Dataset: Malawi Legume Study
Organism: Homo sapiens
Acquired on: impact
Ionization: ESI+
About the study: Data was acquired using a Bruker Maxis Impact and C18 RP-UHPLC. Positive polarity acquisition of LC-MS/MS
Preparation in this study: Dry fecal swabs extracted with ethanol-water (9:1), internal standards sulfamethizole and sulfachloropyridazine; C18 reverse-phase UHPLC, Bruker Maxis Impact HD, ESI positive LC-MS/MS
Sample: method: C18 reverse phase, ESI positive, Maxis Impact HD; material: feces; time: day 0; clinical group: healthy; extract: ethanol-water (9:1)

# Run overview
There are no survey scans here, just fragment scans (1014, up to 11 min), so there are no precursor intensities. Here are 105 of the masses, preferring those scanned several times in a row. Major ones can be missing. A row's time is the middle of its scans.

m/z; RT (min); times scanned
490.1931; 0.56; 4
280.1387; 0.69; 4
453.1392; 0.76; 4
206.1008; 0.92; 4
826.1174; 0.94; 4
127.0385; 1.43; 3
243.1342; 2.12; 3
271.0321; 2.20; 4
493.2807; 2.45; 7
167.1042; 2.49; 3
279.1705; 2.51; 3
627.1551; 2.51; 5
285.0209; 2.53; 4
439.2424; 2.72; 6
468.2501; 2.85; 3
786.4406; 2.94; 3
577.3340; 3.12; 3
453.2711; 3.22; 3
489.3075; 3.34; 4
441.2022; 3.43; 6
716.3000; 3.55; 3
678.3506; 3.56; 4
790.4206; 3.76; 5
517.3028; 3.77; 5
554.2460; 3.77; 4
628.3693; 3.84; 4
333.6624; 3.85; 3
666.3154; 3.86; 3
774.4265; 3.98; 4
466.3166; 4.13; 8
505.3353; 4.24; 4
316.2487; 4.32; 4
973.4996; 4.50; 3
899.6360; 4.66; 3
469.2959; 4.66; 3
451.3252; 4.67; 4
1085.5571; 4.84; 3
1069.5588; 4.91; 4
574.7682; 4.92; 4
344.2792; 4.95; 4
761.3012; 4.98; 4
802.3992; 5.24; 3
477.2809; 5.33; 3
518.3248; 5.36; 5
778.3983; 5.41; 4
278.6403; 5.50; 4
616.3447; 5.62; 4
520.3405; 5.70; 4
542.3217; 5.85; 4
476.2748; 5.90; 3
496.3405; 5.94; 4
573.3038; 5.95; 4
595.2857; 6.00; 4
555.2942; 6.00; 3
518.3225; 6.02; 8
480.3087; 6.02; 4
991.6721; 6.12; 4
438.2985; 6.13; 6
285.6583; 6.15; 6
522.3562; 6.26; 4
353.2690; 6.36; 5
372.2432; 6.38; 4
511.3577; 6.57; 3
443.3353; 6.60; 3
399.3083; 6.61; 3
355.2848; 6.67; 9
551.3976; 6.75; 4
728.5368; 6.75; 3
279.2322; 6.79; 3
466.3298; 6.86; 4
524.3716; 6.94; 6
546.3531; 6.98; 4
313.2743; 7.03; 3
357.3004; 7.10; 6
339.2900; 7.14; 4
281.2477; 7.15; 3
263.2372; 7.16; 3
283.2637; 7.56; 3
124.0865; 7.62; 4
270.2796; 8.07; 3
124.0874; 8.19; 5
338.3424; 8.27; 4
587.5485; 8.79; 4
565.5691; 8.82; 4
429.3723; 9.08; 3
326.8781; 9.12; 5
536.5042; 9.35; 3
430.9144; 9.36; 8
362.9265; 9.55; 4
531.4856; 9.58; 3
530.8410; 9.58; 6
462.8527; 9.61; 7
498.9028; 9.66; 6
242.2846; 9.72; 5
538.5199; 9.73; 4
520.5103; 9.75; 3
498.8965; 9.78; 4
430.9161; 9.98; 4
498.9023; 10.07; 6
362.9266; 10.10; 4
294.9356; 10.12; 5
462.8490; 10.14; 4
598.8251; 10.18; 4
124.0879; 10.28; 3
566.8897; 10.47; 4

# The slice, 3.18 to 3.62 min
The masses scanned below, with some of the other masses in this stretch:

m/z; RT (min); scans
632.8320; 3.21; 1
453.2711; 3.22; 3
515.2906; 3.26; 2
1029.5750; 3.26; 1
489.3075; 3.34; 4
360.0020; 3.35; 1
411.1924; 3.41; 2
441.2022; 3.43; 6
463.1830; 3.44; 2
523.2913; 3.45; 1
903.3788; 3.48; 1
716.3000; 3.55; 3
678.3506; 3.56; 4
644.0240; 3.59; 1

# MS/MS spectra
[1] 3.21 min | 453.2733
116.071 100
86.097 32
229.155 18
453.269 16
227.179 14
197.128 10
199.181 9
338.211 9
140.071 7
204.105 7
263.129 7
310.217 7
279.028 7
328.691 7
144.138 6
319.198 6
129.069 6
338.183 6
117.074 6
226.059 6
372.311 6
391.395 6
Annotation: Small ions: 140.071 C7H10NO2+, 116.071 C5H10NO2+, 86.097 C5H12N+. Possible markers: 86.097 (leucine or isoleucine immonium).

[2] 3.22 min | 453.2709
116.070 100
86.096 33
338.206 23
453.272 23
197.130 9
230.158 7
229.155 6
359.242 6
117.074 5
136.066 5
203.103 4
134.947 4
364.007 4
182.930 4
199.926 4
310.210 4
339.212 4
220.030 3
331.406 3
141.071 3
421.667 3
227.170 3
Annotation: Ion formula probably C22H37N4O6+. Class: Carboxylic acids and derivatives.
Peak assignments:
m/z 86.096 C5H12N+
m/z 203.103 C8H15N2O4+
m/z 229.155 C11H21N2O3+
m/z 338.206 C17H28N3O4+
m/z 359.242 C19H35O6+ loss of C3H2N4
m/z 453.272 precursor

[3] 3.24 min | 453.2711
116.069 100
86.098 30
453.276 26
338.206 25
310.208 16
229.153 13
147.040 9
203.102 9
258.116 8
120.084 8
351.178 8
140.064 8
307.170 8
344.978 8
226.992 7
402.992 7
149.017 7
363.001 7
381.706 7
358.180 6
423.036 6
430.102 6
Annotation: Ion formula probably C22H37N4O6+.
Peak assignments:
m/z 147.040 C4H7N2O4+
m/z 203.102 C8H15N2O4+
m/z 338.206 C17H28N3O4+
m/z 453.276 precursor

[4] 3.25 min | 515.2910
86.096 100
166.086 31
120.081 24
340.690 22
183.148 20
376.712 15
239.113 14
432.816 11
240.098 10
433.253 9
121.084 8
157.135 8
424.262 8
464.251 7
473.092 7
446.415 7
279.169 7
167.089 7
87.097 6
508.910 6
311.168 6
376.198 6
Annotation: Small ions: 120.081 C8H10N+, 86.096 C5H12N+. Possible markers: 120.081 (phenylalanine immonium), 86.096 (leucine or isoleucine immonium).

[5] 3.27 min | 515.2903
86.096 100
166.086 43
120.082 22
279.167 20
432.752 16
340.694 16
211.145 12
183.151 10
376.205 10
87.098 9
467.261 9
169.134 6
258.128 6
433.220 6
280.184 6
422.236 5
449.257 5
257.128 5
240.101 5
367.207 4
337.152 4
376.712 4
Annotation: Small ions: 169.134 C9H17N2O+, 86.096 C5H12N+. Possible markers: 86.096 (leucine or isoleucine immonium).

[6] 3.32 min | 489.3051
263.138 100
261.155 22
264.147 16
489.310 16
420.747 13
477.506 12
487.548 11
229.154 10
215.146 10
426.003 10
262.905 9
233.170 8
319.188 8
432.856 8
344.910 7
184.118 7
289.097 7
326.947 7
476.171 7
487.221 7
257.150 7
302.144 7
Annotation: Ion formula probably C26H41N4O5+. This scan alone may not settle the call.

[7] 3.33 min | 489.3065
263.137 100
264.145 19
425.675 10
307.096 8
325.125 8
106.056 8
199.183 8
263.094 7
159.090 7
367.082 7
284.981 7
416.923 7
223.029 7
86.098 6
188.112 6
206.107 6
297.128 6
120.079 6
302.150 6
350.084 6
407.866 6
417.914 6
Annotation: The ion is C26H41N4O5+. This scan alone may not settle the call.

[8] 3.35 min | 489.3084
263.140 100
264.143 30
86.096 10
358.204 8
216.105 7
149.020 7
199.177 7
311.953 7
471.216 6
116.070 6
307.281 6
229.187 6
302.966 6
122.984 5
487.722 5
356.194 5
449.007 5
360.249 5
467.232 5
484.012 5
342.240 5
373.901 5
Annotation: Ion C26H41N4O5+, likely [M+H]+ of C26H40N4O5; structure open. This scan alone may not settle the call.
Peak assignments:
m/z 86.096 C5H12N+
m/z 116.070 C5H10NO2+
m/z 149.020 C3H5N2O5+
m/z 263.140 C14H19N2O3+
m/z 360.249 C17H34N3O5+
Chance of each structure for C26H40N4O5 [M+H]+:
CCC(C)C(NC(=O)C(N)CC(C)C)C(=O)N1CCCC1C(=O)NC(Cc1ccccc1)C(=O)O (in silico) 0.04
CCC(C)C(N)C(=O)NC(C(=O)N1CCCC1C(=O)NC(Cc1ccccc1)C(=O)O)C(C)CC (in silico) 0.03
CC(C)CC(N)C(=O)NC(CC(C)C)C(=O)N1CCCC1C(=O)NC(Cc1ccccc1)C(=O)O (in silico) 0.03
CCC(C)C(N)C(=O)NC(CC(C)C)C(=O)N1CCCC1C(=O)NC(Cc1ccccc1)C(=O)O (in silico) 0.03
not listed 0.87

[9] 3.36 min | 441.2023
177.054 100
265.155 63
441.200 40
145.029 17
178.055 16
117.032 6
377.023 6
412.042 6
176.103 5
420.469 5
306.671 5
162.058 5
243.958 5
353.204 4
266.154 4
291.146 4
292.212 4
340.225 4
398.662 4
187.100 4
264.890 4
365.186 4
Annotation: [M+H]+ of C24H28N2O6; probably Diferuloyl putrescine, COc1cc(C=CC(=O)NCCCCNC(=O)C=Cc2ccc(O)c(OC)c2)ccc1O or a near isomer. Class: Cinnamic acids and derivatives.
Peak assignments:
m/z 145.029 C9H5O2+
m/z 177.054 C10H9O3+
m/z 265.155 C14H21N2O3+
m/z 266.154 C18H20NO+
m/z 441.200 precursor
Chance of each structure for C24H28N2O6 [M+H]+:
Diferuloyl putrescine, COc1cc(C=CC(=O)NCCCCNC(=O)C=Cc2ccc(O)c(OC)c2)ccc1O 0.47
COc1ccc(C=CC(=O)NCCCCNC(=O)C=Cc2ccc(OC)c(O)c2)cc1O 0.13
not listed 0.40

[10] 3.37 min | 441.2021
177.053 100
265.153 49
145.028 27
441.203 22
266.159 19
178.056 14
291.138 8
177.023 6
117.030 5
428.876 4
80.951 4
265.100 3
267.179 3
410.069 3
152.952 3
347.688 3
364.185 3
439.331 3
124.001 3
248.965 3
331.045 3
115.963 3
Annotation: The ion is C24H29N2O6+. This scan alone may not settle the call.

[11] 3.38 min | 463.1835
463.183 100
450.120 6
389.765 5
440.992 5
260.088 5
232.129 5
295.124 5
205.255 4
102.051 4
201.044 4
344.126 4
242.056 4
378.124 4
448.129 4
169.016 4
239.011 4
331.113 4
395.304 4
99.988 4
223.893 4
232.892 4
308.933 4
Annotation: Appears at about the same time as scan 9, and together they fit one molecule, C24H28N2O6, as [M+H]+ there and [M+Na]+ here. So this ion is probably C24H28N2NaO6+.

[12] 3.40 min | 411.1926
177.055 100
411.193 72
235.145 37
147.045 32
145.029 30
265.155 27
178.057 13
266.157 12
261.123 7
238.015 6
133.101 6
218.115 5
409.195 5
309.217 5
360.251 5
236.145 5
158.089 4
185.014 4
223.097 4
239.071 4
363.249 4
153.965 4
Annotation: Tentatively COc1cc(C=CC(=O)NCCCCNC(=O)C=Cc2ccc(O)cc2)ccc1O (C23H26N2O5, [M+H]+). Class: Cinnamic acids and derivatives.
Peak assignments:
m/z 133.101 C10H13+
m/z 145.029 C9H5O2+
m/z 147.045 C9H7O2+
m/z 177.055 C10H9O3+
m/z 223.097 C12H15O4+
m/z 235.145 C13H19N2O2+
m/z 239.071 C15H11O3+
m/z 261.123 C14H17N2O3+
m/z 265.155 C14H21N2O3+
m/z 411.193 precursor
Chance of each structure for C23H26N2O5 [M+H]+:
COc1cc(C=CC(=O)NCCCCNC(=O)C=Cc2ccc(O)cc2)ccc1O 0.68
Coumaroyl feruloylputrescine, COc1cc(C=CC(=O)N(CCCCN)C(=O)C=Cc2ccc(O)cc2)ccc1O 0.04
not listed 0.28

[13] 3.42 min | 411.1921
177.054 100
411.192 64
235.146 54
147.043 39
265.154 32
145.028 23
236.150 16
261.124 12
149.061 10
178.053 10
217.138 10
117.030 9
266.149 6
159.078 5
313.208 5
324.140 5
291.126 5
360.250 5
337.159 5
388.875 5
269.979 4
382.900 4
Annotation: Tentatively COc1cc(C=CC(=O)NCCCCNC(=O)C=Cc2ccc(O)cc2)ccc1O or a related isomer (C23H26N2O5, [M+H]+). Class: Cinnamic acids and derivatives.
Peak assignments:
m/z 117.030 C3H5N2O3+
m/z 145.028 C9H5O2+
m/z 149.061 C9H9O2+
m/z 177.054 C10H9O3+
m/z 261.124 C14H17N2O3+
m/z 265.154 C14H21N2O3+
m/z 411.192 precursor
Chance of each structure for C23H26N2O5 [M+H]+:
COc1cc(C=CC(=O)NCCCCNC(=O)C=Cc2ccc(O)cc2)ccc1O 0.40
Coumaroyl feruloylputrescine, COc1cc(C=CC(=O)N(CCCCN)C(=O)C=Cc2ccc(O)cc2)ccc1O 0.05
not listed 0.55

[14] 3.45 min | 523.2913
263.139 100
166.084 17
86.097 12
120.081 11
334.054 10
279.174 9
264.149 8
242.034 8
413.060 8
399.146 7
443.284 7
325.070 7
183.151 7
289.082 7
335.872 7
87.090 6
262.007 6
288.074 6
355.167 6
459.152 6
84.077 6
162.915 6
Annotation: Ion formula probably C29H39N4O5+.
Peak assignments:
m/z 86.097 C5H12N+
m/z 120.081 C8H10N+
m/z 263.139 C14H19N2O3+
m/z 264.149 C17H18N3+
m/z 279.174 C20H23O+
m/z 289.082 C14H13N2O5+
m/z 355.167 C20H23N2O4+

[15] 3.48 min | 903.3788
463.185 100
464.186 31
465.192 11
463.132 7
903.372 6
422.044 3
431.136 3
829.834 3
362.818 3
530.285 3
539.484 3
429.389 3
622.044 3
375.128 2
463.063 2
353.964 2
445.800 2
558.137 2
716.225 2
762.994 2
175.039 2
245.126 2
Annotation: Appears at about the same time as scan 9, and together they fit one molecule, C24H28N2O6, as [M+H]+ there and [2M+Na]+ here. Likely Diferuloyl putrescine, COc1cc(C=CC(=O)NCCCCNC(=O)C=Cc2ccc(O)c(OC)c2)ccc1O (C24H28N2O6, [2M+Na]+). Class: Cinnamic acids and derivatives. Another ion of the same compound would help confirm this.

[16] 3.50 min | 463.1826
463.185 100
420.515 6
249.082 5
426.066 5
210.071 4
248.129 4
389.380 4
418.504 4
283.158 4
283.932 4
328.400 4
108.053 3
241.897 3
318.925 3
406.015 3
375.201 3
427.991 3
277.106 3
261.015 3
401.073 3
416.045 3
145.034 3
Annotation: Elutes with scan 9, and together they fit one molecule, C24H28N2O6, as [M+H]+ there and [M+Na]+ here. So this ion is probably C24H28N2NaO6+.

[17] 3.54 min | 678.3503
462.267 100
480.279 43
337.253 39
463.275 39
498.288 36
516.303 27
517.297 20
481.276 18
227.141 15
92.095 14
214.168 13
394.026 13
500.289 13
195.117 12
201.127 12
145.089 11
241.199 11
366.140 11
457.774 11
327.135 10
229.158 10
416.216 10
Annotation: The ion is C32H56NO12S+. This scan alone may not settle the call.
Peak assignments:
m/z 145.089 C10H11N+•
m/z 195.117 C15H15+
m/z 201.127 C14H17O+
m/z 229.158 C16H21O+
m/z 241.199 C15H29S+
m/z 337.253 C24H33O+
m/z 366.140 C14H24NO10+
m/z 463.275 C26H41NO4S+•
m/z 480.279 C26H42NO5S+
m/z 481.276 C30H41O3S+
m/z 498.288 C26H44NO6S+
m/z 500.289 C22H46NO9S+
m/z 516.303 C22H46NO12+
m/z 517.297 C30H45O5S+

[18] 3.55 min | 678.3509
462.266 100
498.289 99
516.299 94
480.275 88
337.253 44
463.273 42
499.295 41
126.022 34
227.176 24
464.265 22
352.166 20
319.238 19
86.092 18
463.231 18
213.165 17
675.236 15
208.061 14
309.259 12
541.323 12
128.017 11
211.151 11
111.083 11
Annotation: Tentatively CC(CCC(=O)NCCS(=O)(=O)O)C1CCC2C3C(O)CC4CC(OC5OC(CO)C(O)C(O)C5O)CCC4(C)C3CC(O)C12C or a related isomer (C32H55NO12S, [M+H]+).
Peak assignments:
m/z 126.022 C2H8NO3S+
m/z 128.017 C5H6NOS+
m/z 208.061 C10H10NO4+
m/z 211.151 C13H23S+
m/z 309.259 C23H33+
m/z 337.253 C24H33O+
m/z 352.166 C22H24O4+•
m/z 463.273 C23H43O7S+
m/z 464.265 C25H38NO7+
m/z 480.275 C29H38NO5+
m/z 498.289 C26H44NO6S+
m/z 516.299 C26H46NO7S+
m/z 541.323 C25H49O12+
Chance of each structure for C32H55NO12S [M+H]+:
CC(CCC(=O)NCCS(=O)(=O)O)C1CCC2C3C(O)CC4CC(OC5OC(CO)C(O)C(O)C5O)CCC4(C)C3CC(O)C12C 0.11
not listed 0.89

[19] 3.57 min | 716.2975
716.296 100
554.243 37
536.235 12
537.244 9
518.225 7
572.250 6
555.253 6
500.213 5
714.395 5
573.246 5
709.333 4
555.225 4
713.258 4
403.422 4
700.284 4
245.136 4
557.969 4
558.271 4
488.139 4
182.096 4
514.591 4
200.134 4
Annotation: Losses from the precursor: C6H10O5 to 554.243, C6H12O6 to 536.235.

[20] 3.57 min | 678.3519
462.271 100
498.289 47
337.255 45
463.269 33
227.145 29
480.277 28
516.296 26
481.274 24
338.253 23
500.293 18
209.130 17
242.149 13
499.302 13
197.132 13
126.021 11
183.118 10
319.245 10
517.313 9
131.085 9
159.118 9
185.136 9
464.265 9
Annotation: Tentatively CC(CCC(=O)NCCS(=O)(=O)O)C1CCC2C3C(O)CC4CC(OC5OC(CO)C(O)C(O)C5O)CCC4(C)C3CC(O)C12C or a related isomer (C32H55NO12S, [M+H]+).
Peak assignments:
m/z 131.085 C10H11+
m/z 159.118 C12H15+
m/z 185.136 C11H21S+
m/z 197.132 C15H17+
m/z 319.245 C21H35S+
m/z 337.255 C21H37OS+
m/z 462.271 C22H40NO9+
m/z 463.269 C26H39O7+
m/z 464.265 C25H38NO7+
m/z 498.289 C26H44NO6S+
m/z 516.296 C29H42NO7+
Chance of each structure for C32H55NO12S [M+H]+:
CC(CCC(=O)NCCS(=O)(=O)O)C1CCC2C3C(O)CC4CC(OC5OC(CO)C(O)C(O)C5O)CCC4(C)C3CC(O)C12C 0.40
not listed 0.60

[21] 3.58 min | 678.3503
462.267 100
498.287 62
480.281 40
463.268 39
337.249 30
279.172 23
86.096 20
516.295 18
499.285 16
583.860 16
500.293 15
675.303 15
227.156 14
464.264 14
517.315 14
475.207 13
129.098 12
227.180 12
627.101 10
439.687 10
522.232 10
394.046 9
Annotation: The ion is C32H56NO12S+. This scan alone may not settle the call.

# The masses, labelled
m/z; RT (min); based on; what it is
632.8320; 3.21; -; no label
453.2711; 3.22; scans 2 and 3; tentatively C22H37N4O6+
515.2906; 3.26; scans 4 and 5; no label
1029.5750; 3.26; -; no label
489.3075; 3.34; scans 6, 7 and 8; probably C26H40N4O5 [M+H]+
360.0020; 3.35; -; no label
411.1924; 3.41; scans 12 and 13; tentatively COc1cc(C=CC(=O)NCCCCNC(=O)C=Cc2ccc(O)cc2)ccc1O, C23H26N2O5 [M+H]+
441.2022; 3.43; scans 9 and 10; likely Diferuloyl putrescine or an isomer, C24H28N2O6 [M+H]+
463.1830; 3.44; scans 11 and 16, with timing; probably [M+Na]+ of the molecule that gives 441.2022 (likely Diferuloyl putrescine or an isomer)
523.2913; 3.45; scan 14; tentatively C29H39N4O5+
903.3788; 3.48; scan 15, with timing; probably [2M+Na]+ of the molecule that gives 441.2022 (likely Diferuloyl putrescine or an isomer)
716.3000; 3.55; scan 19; no label
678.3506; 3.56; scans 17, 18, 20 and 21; tentatively CC(CCC(=O)NCCS(=O)(=O)O)C1CCC2C3C(O)CC4CC(OC5OC(CO)C(O)C(O)C5O)CCC4(C)C3CC(O)C12C or an isomer, C32H55NO12S [M+H]+
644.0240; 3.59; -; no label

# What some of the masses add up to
- At 3.43 min, 3 masses probably come from one molecule, likely Diferuloyl putrescine or an isomer (C24H28N2O6): 441.2022 [M+H]+, 463.1830 [M+Na]+ and 903.3788 [2M+Na]+.